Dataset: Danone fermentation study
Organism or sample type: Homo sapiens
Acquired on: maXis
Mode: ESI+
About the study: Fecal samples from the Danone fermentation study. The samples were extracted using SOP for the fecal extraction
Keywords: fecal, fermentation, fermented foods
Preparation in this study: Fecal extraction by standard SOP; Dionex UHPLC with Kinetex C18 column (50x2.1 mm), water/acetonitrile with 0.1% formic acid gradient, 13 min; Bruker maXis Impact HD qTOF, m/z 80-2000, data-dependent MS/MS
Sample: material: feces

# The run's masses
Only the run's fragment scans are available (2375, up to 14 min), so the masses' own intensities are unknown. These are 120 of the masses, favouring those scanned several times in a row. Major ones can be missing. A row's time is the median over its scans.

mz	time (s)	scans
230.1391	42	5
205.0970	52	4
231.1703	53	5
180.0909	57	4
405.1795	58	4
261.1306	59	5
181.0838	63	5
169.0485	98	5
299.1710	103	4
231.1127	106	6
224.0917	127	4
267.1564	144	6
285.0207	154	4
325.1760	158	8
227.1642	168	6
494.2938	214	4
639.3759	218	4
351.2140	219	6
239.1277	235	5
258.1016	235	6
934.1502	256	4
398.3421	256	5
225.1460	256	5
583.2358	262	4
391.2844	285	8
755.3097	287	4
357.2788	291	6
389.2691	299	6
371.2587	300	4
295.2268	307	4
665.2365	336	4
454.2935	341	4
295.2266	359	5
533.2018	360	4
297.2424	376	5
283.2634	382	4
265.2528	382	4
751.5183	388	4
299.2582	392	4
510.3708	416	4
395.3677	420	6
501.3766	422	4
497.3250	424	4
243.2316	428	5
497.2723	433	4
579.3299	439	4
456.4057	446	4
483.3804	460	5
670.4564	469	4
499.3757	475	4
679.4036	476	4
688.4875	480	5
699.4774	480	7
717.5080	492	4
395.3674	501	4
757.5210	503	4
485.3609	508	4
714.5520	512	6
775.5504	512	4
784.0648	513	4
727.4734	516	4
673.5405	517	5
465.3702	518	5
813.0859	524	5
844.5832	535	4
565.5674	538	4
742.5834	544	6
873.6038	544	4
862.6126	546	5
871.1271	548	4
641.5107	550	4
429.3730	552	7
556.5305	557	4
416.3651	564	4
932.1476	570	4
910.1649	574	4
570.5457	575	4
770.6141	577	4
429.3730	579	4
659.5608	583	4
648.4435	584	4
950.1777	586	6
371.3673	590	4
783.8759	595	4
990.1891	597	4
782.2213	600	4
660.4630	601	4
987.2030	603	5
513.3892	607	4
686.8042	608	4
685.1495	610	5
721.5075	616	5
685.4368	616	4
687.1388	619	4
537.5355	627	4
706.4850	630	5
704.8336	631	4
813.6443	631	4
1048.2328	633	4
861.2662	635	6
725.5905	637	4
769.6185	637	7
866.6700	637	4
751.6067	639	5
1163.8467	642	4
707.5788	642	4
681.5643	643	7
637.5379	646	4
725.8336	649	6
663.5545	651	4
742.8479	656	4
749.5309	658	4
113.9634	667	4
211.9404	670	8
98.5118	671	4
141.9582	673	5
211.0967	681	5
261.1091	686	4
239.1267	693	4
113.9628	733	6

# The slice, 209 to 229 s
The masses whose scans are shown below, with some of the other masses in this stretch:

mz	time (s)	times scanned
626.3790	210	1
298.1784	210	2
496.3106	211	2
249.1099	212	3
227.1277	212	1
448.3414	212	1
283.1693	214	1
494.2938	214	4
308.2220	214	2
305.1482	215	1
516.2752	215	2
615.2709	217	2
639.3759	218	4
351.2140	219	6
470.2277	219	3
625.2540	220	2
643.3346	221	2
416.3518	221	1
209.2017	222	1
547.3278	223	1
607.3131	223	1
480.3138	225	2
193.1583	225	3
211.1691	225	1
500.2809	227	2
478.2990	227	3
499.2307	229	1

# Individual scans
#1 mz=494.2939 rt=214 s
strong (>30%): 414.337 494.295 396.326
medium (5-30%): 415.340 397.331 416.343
C27H44NO5S+; most likely C27H43NO5S as [M+H]+. No structure assigned.
Assigned peaks:
- m/z 396.326 C27H42NO+ (loss of H2O4S)
- m/z 414.337 C27H44NO2+ (loss of SO3)
- m/z 494.295 C27H44NO5S+ precursor

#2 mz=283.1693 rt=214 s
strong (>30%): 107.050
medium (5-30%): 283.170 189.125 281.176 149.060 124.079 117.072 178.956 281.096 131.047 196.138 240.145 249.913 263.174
Composition C19H23O2+; not identified further. A better scan would help confirm this.
Assigned peaks:
- m/z 107.050 C7H7O+ (loss of C12H16O)
- m/z 149.060 C9H9O2+ (loss of C10H14)
- m/z 283.170 C19H23O2+ precursor

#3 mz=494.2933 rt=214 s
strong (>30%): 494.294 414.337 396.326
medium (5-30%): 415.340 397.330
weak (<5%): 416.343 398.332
C27H44NO5S+; most likely C27H43NO5S as [M+H]+. No structure assigned.
Assigned peaks:
- m/z 396.326 C27H42NO+ (loss of H2O4S)
- m/z 414.337 C27H44NO2+ (loss of SO3)
- m/z 494.294 C27H44NO5S+ precursor

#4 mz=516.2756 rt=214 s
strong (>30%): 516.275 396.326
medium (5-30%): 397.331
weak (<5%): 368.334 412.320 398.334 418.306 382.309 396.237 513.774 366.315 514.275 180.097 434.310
Comes out with scan 1, and together they fit one molecule, C27H43NO5S, as [M+H]+ there and [M+Na]+ here. That would make the ion C27H43NNaO5S+.

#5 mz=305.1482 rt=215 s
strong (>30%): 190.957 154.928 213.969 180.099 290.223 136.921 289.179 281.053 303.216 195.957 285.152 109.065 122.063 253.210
Low-mass fragments fit 109.065 C7H9O+. No formula scored well. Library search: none.

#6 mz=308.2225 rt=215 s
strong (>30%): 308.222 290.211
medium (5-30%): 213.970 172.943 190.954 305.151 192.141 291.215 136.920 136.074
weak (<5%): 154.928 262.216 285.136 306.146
C18H30NO3+; most likely C18H29NO3 as [M+H]+. No structure assigned.

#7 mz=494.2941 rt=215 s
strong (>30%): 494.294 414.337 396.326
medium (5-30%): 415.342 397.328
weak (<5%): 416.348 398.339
C27H44NO5S+; most likely C27H43NO5S as [M+H]+. No structure assigned.
Assigned peaks:
- m/z 396.326 C27H42NO+ (loss of H2O4S)
- m/z 414.337 C27H44NO2+ (loss of SO3)
- m/z 494.294 C27H44NO5S+ precursor

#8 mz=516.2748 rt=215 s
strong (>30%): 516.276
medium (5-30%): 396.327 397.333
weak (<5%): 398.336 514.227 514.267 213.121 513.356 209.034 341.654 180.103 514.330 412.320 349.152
Appears at about the same time as scan 1, and the two masses fit one molecule, C27H43NO5S, as [M+H]+ there and [M+Na]+ here. The ion is then C27H43NNaO5S+.

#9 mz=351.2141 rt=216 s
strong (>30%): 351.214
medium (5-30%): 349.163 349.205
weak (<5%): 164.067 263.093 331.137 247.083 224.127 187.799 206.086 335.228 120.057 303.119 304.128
Tentative composition C18H32NaO5+. A better scan would help confirm this.

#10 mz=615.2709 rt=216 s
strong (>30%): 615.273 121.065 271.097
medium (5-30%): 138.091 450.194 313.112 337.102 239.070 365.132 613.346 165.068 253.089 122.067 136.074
Low-mass fragments fit 138.091 C8H12NO+, 121.065 C8H9O+. No formula scored well. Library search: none.

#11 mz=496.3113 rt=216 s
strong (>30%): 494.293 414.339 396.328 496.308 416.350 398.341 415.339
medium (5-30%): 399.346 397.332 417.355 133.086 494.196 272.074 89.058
Tentative composition C27H46NO5S+. A better scan would help confirm this.

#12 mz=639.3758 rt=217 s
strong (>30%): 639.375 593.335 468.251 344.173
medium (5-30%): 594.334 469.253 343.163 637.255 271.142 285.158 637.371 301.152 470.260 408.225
C35H51N4O7+; most likely C35H50N4O7 as [M+H]+. No structure assigned.

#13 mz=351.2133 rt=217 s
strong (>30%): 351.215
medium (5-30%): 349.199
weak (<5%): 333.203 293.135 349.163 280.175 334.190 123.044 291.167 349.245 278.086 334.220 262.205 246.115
Tentative composition C18H32NaO5+. A better scan would help confirm this.

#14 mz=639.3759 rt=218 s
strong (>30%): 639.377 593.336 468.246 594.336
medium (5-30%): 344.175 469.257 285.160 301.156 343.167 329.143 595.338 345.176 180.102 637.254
C35H51N4O7+; most likely C35H50N4O7 as [M+H]+. No structure assigned.

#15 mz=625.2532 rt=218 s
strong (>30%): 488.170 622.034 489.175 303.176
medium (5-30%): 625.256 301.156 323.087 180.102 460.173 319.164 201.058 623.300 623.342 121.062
Tentative composition C36H37N2O8+. A better scan would help confirm this.

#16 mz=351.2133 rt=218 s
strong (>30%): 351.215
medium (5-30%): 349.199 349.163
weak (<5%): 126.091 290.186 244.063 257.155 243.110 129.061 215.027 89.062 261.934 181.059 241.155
Tentative composition C18H32NaO5+. A better scan would help confirm this.

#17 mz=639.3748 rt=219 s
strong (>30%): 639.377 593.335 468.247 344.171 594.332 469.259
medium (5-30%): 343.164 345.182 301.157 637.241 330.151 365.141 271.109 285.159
C35H51N4O7+; most likely C35H50N4O7 as [M+H]+. No structure assigned. Class: Tetrapyrroles and derivatives.
Assigned peaks:
- m/z 285.159 C17H21N2O2+
- m/z 343.164 C19H23N2O4+
- m/z 344.171 C16H26NO7+
- m/z 345.182 C22H23N3O+•
- m/z 468.247 C26H34N3O5+ (loss of C9H17NO2)
- m/z 469.259 C28H37O6+ (loss of C7H14N4O)
- m/z 639.377 C35H51N4O7+ precursor

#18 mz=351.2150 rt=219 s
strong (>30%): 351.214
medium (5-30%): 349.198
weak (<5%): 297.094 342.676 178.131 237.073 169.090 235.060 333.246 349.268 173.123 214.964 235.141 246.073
Tentative composition C20H31O5+. A better scan would help confirm this.

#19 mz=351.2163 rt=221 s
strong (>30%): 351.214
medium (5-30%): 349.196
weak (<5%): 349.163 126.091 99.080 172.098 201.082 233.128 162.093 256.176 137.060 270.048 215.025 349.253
Low-mass fragments fit 137.060 C8H9O2+, 126.091 C7H12NO+. No formula scored well. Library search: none.

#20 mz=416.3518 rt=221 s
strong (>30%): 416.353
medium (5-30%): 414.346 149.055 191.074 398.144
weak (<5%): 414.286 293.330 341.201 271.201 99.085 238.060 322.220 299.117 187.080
Tentative composition C27H46NO2+. A better scan would help confirm this.

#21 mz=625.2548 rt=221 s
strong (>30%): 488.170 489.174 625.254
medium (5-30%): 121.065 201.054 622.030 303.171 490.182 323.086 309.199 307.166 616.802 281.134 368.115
C36H37N2O8+; most likely C36H36N2O8 as [M+H]+. No structure assigned.
Assigned peaks:
- m/z 121.065 C8H9O+
- m/z 201.054 C12H9O3+
- m/z 281.134 C10H21N2O7+
- m/z 303.171 C17H23N2O3+
- m/z 307.166 C16H23N2O4+
- m/z 488.170 C28H26NO7+ (loss of C8H11NO)
- m/z 625.254 C36H37N2O8+ precursor
Candidates for C36H36N2O8 [M+H]+, with the chance of each:
- Grossamide or its isomer, COc1cc(C2Oc3c(OC)cc(C=CC(=O)NCCc4ccc(O)cc4)cc3C2C(=O)NCCc2ccc(O)cc2)ccc1O: 15%
- COc1cc(C=C(Oc2ccc(C=CC(=O)NCCc3ccc(O)cc3)cc2OC)C(=O)NCCc2ccc(O)cc2)ccc1O: 9%
- Cannabisin D, COc1cc(C2c3cc(O)c(OC)cc3C=C(C(=O)NCCc3ccc(O)cc3)C2C(=O)NCCc2ccc(O)cc2)ccc1O: 8%
- COc1cc(C=C(C(=O)NCCc2ccc(O)cc2)C(=Cc2ccc(O)c(OC)c2)C(=O)NCCc2ccc(O)cc2)ccc1O: 3%
- not listed: 65%

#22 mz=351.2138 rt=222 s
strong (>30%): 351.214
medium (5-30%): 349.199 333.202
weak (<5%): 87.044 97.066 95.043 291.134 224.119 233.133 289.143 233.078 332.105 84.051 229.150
Tentative composition C18H32NaO5+. A better scan would help confirm this.

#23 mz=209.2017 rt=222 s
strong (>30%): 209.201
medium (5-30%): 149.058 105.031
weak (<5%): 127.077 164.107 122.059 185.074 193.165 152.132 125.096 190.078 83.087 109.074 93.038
Tentative composition C13H25N2+. A better scan would help confirm this.

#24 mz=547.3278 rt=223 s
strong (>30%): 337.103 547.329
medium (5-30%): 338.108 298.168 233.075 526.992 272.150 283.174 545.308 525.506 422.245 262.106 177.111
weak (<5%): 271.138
Tentative composition C32H43N4O4+. A better scan would help confirm this.

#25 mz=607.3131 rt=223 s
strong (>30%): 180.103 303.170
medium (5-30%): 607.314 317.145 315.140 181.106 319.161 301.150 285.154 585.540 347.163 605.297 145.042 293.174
Tentative composition C33H43N4O7+.

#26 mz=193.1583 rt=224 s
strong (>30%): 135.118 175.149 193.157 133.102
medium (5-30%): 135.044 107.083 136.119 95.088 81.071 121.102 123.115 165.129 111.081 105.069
Composition C13H21O+; not identified further. A better scan would help confirm this.

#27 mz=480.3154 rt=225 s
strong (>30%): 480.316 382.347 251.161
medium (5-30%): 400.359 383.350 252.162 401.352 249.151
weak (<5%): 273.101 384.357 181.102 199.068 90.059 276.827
Tentative composition C27H46NO4S+. A better scan would help confirm this.

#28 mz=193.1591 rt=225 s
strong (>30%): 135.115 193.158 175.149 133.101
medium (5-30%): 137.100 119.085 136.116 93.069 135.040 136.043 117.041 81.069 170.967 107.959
Composition C13H21O+; not identified further. A better scan would help confirm this.

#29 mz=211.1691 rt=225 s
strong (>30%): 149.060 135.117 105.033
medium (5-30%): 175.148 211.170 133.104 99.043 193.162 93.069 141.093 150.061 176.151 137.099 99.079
Composition C13H23O2+; not identified further. A better scan would help confirm this.

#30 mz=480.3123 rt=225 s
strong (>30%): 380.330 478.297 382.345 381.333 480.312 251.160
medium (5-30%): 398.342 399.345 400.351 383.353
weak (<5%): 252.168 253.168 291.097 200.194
Tentative composition C27H46NO4S+. A better scan would help confirm this.

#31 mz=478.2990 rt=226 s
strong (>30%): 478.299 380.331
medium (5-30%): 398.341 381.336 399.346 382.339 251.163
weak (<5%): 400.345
Tentative composition C27H44NO4S+. Class: Steroids and steroid derivatives.
Assigned peaks:
- m/z 251.163 C15H23O3+
- m/z 380.331 C27H42N+ (loss of H2O4S)
- m/z 398.341 C27H44NO+ (loss of SO3)
- m/z 478.299 C27H44NO4S+ precursor

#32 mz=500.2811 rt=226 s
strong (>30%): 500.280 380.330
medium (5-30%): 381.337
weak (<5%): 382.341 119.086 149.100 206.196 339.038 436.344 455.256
Tentative composition C27H43NNaO4S+.

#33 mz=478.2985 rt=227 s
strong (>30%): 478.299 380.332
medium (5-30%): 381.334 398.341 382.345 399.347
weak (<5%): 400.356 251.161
Tentative composition C27H44NO4S+. Class: Steroids and steroid derivatives.
Assigned peaks:
- m/z 380.332 C27H42N+ (loss of H2O4S)
- m/z 382.345 C27H44N+ (loss of O4S)
- m/z 398.341 C27H44NO+ (loss of SO3)
- m/z 478.299 C27H44NO4S+ precursor

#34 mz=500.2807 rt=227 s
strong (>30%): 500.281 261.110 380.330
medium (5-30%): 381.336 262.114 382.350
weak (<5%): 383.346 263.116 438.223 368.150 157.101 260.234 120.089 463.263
Tentative composition C27H43NNaO4S+. This ion alone may not settle the call.
Assigned peaks:
- m/z 261.110 C13H18NaO4+
- m/z 380.330 C25H43NNa+ (loss of C2O4S)
- m/z 500.281 C27H43NNaO4S+ precursor

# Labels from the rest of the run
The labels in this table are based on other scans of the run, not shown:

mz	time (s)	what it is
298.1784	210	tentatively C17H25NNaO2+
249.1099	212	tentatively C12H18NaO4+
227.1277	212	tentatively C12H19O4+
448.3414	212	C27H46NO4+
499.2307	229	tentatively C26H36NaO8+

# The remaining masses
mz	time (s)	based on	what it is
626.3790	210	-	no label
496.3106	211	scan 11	tentatively C27H46NO5S+
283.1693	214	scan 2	probably C19H23O2+
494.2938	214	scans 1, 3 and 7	probably C27H43NO5S [M+H]+
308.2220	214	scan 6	probably C18H29NO3 [M+H]+
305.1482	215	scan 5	no label
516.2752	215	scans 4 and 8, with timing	probably [M+Na]+ of the molecule that gives 494.2938 (C27H43NO5S)
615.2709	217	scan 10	no label
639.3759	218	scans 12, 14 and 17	probably C35H50N4O7 [M+H]+
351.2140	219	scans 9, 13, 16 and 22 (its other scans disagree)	tentatively C18H32NaO5+
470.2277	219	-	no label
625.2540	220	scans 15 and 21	probably C36H36N2O8 [M+H]+
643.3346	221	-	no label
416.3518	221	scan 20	tentatively C27H46NO2+
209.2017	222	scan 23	tentatively C13H25N2+
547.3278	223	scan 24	tentatively C32H43N4O4+
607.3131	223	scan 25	tentatively C33H43N4O7+
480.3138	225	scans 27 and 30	tentatively C27H46NO4S+
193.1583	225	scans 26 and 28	probably C13H21O+
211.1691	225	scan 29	probably C13H23O2+
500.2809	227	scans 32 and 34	tentatively C27H43NNaO4S+
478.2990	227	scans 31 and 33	tentatively C27H44NO4S+

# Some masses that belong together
- At 214 s, 2 masses probably come from one molecule, C27H43NO5S: 494.2938 [M+H]+ and 516.2752 [M+Na]+.